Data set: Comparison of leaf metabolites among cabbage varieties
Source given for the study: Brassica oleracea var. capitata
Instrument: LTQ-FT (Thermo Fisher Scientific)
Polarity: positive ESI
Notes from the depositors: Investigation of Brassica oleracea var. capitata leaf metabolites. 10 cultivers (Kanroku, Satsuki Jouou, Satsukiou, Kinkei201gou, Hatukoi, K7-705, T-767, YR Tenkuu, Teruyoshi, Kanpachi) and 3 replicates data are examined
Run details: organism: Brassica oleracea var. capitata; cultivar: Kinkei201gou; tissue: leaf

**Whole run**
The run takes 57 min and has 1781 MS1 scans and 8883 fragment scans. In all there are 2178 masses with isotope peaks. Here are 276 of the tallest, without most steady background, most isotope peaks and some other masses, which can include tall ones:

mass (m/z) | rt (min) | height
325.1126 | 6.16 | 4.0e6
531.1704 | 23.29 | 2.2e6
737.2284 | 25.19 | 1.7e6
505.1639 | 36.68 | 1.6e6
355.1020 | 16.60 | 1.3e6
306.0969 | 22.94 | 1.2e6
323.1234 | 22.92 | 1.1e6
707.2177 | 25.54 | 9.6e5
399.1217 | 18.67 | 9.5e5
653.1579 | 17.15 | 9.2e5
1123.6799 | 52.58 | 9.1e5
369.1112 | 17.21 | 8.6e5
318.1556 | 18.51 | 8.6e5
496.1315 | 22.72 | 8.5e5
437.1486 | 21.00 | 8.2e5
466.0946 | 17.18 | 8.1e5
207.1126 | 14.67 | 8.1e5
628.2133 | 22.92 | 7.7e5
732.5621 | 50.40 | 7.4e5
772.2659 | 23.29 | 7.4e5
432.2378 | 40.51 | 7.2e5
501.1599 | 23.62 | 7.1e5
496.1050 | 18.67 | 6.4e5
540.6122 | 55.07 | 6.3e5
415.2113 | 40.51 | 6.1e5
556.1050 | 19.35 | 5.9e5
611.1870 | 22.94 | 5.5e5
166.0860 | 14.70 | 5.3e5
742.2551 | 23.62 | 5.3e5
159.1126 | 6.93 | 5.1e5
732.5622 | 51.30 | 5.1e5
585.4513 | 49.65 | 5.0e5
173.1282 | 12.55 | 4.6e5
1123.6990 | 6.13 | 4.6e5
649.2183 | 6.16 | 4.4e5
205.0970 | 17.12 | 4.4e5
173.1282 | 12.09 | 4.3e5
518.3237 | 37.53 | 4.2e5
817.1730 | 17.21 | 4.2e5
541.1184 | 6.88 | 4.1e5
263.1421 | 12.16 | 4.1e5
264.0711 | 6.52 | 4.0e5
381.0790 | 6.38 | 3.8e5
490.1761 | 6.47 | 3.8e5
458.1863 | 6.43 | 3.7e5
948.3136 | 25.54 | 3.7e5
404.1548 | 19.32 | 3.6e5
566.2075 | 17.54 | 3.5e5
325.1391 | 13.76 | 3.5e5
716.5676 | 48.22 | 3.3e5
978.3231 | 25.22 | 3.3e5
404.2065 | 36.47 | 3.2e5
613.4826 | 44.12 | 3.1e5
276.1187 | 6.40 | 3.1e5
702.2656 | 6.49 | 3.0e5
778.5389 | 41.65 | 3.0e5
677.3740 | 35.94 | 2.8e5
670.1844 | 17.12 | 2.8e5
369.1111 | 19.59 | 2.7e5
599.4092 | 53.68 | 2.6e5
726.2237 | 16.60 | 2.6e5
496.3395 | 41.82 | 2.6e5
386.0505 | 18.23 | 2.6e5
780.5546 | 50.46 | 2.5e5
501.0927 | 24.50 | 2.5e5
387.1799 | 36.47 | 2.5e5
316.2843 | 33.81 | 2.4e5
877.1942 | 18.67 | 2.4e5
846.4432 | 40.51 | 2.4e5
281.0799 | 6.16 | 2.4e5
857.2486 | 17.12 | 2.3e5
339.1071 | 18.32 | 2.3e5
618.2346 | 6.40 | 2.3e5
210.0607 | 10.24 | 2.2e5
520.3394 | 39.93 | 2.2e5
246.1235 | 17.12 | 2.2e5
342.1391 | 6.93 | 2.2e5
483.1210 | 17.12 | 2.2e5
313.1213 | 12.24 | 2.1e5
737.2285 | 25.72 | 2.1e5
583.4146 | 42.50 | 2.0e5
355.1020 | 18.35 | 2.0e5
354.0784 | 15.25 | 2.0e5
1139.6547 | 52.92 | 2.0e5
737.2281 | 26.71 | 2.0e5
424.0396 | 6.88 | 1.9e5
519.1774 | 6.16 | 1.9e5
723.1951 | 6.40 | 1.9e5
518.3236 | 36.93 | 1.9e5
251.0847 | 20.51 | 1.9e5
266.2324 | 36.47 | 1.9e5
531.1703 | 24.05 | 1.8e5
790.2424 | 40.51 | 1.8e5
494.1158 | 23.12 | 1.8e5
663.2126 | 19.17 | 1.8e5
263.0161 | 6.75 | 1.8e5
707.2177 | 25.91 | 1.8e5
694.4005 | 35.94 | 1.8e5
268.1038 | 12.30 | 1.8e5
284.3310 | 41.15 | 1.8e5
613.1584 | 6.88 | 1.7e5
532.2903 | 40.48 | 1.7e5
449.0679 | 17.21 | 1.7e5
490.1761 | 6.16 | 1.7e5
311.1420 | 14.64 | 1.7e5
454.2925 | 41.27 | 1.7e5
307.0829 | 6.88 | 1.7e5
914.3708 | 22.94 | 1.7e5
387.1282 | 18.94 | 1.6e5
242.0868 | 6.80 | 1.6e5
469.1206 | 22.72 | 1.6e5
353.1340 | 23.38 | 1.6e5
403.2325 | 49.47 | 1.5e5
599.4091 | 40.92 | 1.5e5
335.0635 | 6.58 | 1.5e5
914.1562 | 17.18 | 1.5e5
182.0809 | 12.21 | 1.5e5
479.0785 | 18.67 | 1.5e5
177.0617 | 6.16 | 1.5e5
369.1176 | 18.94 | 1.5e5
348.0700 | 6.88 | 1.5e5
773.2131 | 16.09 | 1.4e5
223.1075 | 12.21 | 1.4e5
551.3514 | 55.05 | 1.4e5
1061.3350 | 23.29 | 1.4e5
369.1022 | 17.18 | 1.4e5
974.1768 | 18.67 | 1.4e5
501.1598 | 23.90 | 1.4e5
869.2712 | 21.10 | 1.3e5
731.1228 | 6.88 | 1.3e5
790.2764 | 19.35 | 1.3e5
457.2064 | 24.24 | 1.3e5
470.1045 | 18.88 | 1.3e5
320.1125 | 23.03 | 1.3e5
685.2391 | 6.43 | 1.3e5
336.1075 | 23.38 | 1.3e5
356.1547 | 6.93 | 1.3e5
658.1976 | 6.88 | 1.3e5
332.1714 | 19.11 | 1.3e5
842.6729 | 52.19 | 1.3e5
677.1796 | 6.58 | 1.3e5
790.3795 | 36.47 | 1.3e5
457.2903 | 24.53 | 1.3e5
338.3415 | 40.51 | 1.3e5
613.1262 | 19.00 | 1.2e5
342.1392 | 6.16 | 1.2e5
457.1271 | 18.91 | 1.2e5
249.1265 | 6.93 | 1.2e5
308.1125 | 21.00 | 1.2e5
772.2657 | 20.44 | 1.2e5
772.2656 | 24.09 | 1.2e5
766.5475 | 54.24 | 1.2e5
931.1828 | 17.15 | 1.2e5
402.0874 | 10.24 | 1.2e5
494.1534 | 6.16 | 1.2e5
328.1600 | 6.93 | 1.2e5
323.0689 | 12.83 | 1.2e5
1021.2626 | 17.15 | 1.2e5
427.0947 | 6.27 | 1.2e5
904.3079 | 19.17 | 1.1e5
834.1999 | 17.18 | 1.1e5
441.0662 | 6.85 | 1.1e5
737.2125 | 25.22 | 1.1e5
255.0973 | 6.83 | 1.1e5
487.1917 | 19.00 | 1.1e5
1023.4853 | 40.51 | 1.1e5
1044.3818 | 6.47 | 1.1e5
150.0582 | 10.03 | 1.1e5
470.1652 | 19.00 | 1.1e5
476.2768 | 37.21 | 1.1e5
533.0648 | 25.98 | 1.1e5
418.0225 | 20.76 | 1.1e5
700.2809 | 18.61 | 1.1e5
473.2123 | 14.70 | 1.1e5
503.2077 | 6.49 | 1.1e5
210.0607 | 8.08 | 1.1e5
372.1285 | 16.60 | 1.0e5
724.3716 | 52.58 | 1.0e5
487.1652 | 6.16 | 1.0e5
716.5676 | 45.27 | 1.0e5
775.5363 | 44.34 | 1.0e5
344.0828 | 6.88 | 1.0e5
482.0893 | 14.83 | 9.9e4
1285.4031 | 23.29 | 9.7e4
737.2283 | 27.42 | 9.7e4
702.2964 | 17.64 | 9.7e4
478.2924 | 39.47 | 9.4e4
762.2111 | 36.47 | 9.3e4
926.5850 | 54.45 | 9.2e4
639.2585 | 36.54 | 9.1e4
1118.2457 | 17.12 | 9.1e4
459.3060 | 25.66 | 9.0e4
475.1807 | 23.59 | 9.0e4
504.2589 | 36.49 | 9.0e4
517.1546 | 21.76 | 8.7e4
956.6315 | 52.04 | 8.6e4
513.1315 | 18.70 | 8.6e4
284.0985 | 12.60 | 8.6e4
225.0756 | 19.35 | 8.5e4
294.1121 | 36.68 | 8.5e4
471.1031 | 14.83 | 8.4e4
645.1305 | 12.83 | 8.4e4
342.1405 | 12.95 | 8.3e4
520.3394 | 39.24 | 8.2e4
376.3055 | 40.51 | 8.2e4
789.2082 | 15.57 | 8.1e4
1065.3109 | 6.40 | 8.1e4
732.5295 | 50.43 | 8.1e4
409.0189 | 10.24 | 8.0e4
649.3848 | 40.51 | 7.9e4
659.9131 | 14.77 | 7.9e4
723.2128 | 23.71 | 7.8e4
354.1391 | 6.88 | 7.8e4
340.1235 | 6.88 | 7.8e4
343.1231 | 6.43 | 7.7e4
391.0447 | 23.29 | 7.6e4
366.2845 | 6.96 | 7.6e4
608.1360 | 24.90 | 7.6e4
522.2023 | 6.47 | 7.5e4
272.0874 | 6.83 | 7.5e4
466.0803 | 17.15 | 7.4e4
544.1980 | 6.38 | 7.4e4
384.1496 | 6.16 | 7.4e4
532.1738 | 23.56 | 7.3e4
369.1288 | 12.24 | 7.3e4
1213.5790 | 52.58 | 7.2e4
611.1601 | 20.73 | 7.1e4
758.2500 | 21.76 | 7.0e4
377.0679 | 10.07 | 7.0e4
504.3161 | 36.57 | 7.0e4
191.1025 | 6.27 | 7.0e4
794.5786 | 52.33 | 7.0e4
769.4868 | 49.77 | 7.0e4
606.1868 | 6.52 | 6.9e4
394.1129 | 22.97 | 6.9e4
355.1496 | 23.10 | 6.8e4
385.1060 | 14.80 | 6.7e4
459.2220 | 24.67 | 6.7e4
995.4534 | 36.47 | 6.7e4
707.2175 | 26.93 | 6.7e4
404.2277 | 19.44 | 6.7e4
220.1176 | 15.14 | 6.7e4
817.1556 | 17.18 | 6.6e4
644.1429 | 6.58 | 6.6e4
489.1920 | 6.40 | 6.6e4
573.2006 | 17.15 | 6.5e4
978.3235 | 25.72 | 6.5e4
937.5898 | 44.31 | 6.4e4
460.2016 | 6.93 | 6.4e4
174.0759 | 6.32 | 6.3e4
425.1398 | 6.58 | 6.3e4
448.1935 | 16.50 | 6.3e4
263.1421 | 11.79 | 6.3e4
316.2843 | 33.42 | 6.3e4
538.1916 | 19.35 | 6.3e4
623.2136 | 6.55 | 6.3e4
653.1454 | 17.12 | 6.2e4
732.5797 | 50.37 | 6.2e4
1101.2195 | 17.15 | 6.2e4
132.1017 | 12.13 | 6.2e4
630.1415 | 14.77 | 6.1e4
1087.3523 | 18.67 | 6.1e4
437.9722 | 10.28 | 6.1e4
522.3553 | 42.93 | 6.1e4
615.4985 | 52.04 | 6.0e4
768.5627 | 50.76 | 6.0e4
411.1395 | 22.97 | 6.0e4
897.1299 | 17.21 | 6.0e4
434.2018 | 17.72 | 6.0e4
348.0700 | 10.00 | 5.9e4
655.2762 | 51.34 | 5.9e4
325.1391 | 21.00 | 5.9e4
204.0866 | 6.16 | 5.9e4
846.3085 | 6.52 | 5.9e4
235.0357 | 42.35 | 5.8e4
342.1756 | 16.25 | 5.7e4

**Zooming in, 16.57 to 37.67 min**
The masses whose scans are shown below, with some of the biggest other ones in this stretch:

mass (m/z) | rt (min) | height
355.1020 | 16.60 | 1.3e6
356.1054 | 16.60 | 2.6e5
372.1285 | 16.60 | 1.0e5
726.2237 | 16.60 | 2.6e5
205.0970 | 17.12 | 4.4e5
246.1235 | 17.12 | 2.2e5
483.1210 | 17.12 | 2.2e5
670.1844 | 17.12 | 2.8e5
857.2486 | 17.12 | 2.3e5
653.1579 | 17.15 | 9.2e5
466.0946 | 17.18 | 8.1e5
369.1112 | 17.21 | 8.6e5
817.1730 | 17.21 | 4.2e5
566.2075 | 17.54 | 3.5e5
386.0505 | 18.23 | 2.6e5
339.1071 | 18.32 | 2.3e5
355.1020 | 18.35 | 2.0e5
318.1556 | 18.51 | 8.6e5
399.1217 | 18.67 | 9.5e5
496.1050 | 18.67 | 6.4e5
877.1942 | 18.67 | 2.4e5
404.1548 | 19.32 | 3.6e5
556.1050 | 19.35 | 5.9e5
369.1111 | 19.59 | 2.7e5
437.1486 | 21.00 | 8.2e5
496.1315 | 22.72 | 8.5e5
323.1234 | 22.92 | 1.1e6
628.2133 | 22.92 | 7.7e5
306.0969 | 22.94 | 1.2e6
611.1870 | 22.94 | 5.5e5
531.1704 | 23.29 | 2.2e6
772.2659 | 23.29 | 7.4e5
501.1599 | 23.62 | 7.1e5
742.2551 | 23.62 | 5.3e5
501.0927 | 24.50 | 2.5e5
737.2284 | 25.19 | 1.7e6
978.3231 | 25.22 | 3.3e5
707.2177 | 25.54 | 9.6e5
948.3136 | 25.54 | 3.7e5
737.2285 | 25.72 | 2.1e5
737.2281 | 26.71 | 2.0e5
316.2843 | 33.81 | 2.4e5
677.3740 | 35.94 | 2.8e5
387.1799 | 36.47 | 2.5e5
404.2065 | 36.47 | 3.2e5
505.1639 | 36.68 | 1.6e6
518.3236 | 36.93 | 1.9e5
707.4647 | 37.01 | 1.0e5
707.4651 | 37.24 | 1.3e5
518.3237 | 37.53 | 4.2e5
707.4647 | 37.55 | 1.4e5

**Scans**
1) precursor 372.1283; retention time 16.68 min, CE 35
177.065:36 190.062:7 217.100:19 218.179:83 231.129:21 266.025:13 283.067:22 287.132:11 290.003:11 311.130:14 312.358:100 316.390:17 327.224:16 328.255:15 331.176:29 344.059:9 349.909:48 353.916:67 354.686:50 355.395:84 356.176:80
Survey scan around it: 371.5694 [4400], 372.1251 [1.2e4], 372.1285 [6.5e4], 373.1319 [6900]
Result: Composition C16H22NO9+; not identified further. This ion alone may not settle the call. Much of the strong signal is not assigned to this ion.

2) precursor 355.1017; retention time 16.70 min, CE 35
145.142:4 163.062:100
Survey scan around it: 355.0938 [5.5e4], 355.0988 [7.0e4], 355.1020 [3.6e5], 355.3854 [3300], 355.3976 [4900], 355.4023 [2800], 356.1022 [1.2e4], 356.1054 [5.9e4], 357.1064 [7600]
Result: Composition C16H19O9+; not identified further. This scan alone may not settle the call. Much of the strong signal is not assigned to this ion.

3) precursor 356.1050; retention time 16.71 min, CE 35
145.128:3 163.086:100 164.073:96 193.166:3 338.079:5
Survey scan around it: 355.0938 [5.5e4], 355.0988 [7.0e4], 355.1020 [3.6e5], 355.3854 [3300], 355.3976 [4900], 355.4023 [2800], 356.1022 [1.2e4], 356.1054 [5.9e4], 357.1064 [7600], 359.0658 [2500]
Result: Best ion formula, uncertain: C16H19O9+. What was isolated is the M+1 isotope of that ion.

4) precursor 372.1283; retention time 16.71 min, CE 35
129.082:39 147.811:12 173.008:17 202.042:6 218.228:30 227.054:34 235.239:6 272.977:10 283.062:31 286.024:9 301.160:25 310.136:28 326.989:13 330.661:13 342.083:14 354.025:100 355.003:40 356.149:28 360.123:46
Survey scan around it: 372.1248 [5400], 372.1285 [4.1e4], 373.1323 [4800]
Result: Composition C16H22NO9+; not identified further. This ion alone may not settle the call. Much of the strong signal is not assigned to this ion.

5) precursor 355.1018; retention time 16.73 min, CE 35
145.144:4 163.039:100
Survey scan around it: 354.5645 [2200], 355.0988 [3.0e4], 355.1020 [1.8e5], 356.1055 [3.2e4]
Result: [M+H]+ of C16H18O9; probably Chlorogenic Acid, O=C(C=Cc1ccc(O)c(O)c1)OC1CC(O)(C(=O)O)CC(O)C1O or a near isomer. This scan alone may not settle the call.
Fragment ions:
  163.039 C9H7O3+ (loss of C7H12O6)
Chance of each structure for C16H18O9 [M+H]+:
  Chlorogenic Acid, O=C(C=Cc1ccc(O)c(O)c1)OC1CC(O)(C(=O)O)CC(O)C1O, p=0.43
  Cryptochlorogenic acid, O=C(C=Cc1ccc(O)c(O)c1)OC1C(O)CC(O)(C(=O)O)CC1O, p=0.10
  1-Caffeoylquinic acid, O=C(C=Cc1ccc(O)c(O)c1)OC1(C(=O)O)CC(O)C(O)C(O)C1, p=0.08
  O=C(C=Cc1ccc(O)c(O)c1)OC1CC(O)C(C(=O)O)C(O)C1O, p=0.03
  O=C(C=Cc1ccc(O)c(O)c1)OC(=O)C1(O)CC(O)C(O)C(O)C1, p=0.03
  something else, p=0.33

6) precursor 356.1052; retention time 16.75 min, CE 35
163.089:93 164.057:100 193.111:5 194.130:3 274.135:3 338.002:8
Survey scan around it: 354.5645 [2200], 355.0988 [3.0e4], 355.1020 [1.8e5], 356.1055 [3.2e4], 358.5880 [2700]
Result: Best ion formula, uncertain: C16H19O9+. What was isolated is the M+1 isotope of that ion.

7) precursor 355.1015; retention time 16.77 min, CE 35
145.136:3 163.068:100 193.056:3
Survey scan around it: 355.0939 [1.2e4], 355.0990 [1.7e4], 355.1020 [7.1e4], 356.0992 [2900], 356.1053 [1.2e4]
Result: Composition C16H19O9+; not identified further. This scan alone may not settle the call. Much of the strong signal is not assigned to this ion.

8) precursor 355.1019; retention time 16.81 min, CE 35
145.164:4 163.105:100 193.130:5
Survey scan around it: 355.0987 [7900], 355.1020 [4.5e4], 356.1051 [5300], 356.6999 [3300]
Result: Composition C16H19O9+; not identified further. This scan alone may not settle the call. Much of the strong signal is not assigned to this ion.

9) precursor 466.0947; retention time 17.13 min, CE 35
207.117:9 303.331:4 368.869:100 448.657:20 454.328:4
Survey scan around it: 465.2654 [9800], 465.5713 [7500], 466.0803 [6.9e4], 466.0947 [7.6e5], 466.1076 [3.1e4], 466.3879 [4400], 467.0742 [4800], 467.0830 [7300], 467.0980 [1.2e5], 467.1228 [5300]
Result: Likely inorganic or metal-containing ion. This scan alone may not settle the call.

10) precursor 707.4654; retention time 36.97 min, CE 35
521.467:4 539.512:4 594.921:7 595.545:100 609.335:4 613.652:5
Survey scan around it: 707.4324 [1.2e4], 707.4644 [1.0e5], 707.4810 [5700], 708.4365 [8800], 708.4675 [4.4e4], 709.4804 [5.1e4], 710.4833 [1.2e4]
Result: Best ion formula, uncertain: C38H69NaO8P+. This ion alone may not settle the call. Much of the strong signal is not assigned to this ion.

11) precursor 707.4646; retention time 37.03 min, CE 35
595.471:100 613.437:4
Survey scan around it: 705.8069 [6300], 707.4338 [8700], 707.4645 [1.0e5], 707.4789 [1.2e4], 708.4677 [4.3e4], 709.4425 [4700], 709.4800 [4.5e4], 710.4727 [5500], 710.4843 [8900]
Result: Best ion formula, uncertain: C38H69NaO8P+. This ion alone may not settle the call.

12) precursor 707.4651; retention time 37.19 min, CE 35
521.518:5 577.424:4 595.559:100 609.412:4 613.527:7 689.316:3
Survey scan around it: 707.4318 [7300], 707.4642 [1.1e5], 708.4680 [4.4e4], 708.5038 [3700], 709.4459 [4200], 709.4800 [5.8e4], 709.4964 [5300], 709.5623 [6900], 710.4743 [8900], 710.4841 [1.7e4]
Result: Best ion formula, uncertain: C38H69NaO8P+. This ion alone may not settle the call. Much of the strong signal is not assigned to this ion.

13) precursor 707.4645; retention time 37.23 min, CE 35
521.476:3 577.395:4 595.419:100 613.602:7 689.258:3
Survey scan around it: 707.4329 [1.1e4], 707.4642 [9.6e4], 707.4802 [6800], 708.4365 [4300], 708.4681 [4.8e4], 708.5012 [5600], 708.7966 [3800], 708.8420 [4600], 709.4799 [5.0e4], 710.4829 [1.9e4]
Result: Best ion formula, uncertain: C38H69NaO8P+. This ion alone may not settle the call.

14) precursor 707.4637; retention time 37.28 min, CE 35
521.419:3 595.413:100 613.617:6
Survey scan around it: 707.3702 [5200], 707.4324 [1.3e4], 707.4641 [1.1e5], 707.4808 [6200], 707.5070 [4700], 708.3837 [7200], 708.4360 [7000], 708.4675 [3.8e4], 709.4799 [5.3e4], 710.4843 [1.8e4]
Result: Best ion formula, uncertain: C38H69NaO8P+. This ion alone may not settle the call.

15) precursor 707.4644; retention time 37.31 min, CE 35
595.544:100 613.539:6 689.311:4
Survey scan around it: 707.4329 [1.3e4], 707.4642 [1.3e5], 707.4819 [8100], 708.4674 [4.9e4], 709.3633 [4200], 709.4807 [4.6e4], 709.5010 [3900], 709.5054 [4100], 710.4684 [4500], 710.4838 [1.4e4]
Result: Best ion formula, uncertain: C38H69NaO8P+. This ion alone may not settle the call. Much of the strong signal is not assigned to this ion.

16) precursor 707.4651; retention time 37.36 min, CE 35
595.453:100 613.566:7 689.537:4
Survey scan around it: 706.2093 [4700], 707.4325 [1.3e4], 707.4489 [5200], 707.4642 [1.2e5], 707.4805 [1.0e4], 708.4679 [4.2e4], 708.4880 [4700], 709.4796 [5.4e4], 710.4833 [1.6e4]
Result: Best ion formula, uncertain: C38H69NaO8P+. This ion alone may not settle the call.

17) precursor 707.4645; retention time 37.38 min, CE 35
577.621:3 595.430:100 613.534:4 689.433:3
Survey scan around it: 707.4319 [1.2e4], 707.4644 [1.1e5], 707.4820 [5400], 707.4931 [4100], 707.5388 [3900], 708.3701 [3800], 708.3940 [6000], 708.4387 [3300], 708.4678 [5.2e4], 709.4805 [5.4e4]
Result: Best ion formula, uncertain: C38H69NaO8P+. This ion alone may not settle the call.

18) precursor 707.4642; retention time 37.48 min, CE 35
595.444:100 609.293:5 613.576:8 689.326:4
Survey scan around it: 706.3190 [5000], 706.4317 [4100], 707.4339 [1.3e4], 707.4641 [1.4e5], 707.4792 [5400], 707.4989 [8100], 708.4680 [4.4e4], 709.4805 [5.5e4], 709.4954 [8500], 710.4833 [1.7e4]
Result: Best ion formula, uncertain: C38H69NaO8P+. This ion alone may not settle the call.

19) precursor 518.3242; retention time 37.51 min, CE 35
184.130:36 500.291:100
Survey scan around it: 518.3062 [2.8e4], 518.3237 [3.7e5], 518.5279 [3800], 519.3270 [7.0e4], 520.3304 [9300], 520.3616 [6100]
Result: Best ion formula, uncertain: C26H49NO7P+. This scan alone may not settle the call.

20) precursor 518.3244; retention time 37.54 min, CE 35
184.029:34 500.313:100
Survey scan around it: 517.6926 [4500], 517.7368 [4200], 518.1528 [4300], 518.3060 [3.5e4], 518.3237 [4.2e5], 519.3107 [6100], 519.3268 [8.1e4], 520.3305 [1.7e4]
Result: Best ion formula, uncertain: C26H49NO7P+. This scan alone may not settle the call.
Fragment ions:
  500.313 C26H47NO6P+ (loss of H2O)

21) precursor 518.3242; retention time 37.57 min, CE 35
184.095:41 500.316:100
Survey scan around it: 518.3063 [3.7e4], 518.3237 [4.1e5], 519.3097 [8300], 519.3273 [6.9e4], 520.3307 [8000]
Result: Best ion formula, uncertain: C26H49NO7P+. This scan alone may not settle the call.
Fragment ions:
  500.316 C26H47NO6P+ (loss of H2O)

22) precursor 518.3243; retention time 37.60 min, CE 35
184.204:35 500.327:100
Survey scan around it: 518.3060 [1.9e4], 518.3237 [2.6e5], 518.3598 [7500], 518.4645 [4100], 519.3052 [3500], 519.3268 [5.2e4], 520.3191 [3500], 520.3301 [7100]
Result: Best ion formula, uncertain: C26H49NO7P+. This scan alone may not settle the call. Much of the strong signal is not assigned to this ion.

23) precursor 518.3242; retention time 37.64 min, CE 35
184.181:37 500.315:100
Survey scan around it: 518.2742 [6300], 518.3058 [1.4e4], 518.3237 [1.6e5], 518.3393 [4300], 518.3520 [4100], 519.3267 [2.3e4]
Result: Best ion formula, uncertain: C26H49NO7P+. This scan alone may not settle the call.
Fragment ions:
  500.315 C26H47NO6P+ (loss of H2O)

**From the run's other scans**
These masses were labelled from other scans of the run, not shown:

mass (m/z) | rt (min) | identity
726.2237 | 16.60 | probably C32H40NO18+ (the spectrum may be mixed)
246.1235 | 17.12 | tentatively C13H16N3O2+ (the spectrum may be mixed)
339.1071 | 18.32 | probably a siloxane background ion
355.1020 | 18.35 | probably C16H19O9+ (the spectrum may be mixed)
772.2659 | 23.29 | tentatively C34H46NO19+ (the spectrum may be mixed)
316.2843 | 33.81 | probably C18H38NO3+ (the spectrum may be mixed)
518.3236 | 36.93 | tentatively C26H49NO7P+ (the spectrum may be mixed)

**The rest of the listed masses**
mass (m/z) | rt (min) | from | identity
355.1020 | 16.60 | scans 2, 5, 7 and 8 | likely Chlorogenic Acid or an isomer, C16H18O9 [M+H]+
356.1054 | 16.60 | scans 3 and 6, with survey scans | probably an isotope peak of 355.1020
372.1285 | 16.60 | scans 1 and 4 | probably C16H22NO9+ (the spectrum may be mixed)
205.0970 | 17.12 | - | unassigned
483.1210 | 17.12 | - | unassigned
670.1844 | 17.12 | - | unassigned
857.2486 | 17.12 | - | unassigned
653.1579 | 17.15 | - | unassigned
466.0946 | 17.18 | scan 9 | probably an inorganic or metal-containing ion
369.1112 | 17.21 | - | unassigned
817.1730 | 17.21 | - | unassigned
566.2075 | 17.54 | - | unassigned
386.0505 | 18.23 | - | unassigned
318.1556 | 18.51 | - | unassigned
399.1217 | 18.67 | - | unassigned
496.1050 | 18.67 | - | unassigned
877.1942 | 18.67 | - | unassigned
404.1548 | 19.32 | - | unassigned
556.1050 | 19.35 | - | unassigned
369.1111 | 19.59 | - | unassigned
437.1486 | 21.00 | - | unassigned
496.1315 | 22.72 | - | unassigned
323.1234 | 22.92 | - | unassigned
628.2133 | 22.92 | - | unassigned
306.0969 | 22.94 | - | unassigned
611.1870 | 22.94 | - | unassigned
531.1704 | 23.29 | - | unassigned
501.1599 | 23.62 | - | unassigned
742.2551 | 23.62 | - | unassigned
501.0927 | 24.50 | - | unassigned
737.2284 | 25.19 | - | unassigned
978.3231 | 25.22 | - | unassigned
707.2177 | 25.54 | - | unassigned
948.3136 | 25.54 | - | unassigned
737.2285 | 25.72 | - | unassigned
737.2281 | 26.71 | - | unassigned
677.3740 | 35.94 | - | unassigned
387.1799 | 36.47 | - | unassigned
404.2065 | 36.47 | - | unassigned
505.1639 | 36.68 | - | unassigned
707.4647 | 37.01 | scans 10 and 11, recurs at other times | tentatively C38H69NaO8P+ (the spectrum may be mixed) (perhaps background, or a peak's tail)
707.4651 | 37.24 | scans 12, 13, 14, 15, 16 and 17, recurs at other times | tentatively C38H69NaO8P+ (the spectrum may be mixed) (perhaps background, or a peak's tail)
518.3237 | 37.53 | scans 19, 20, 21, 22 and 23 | tentatively C26H49NO7P+
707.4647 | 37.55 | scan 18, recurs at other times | tentatively C38H69NaO8P+ (perhaps background, or a peak's tail)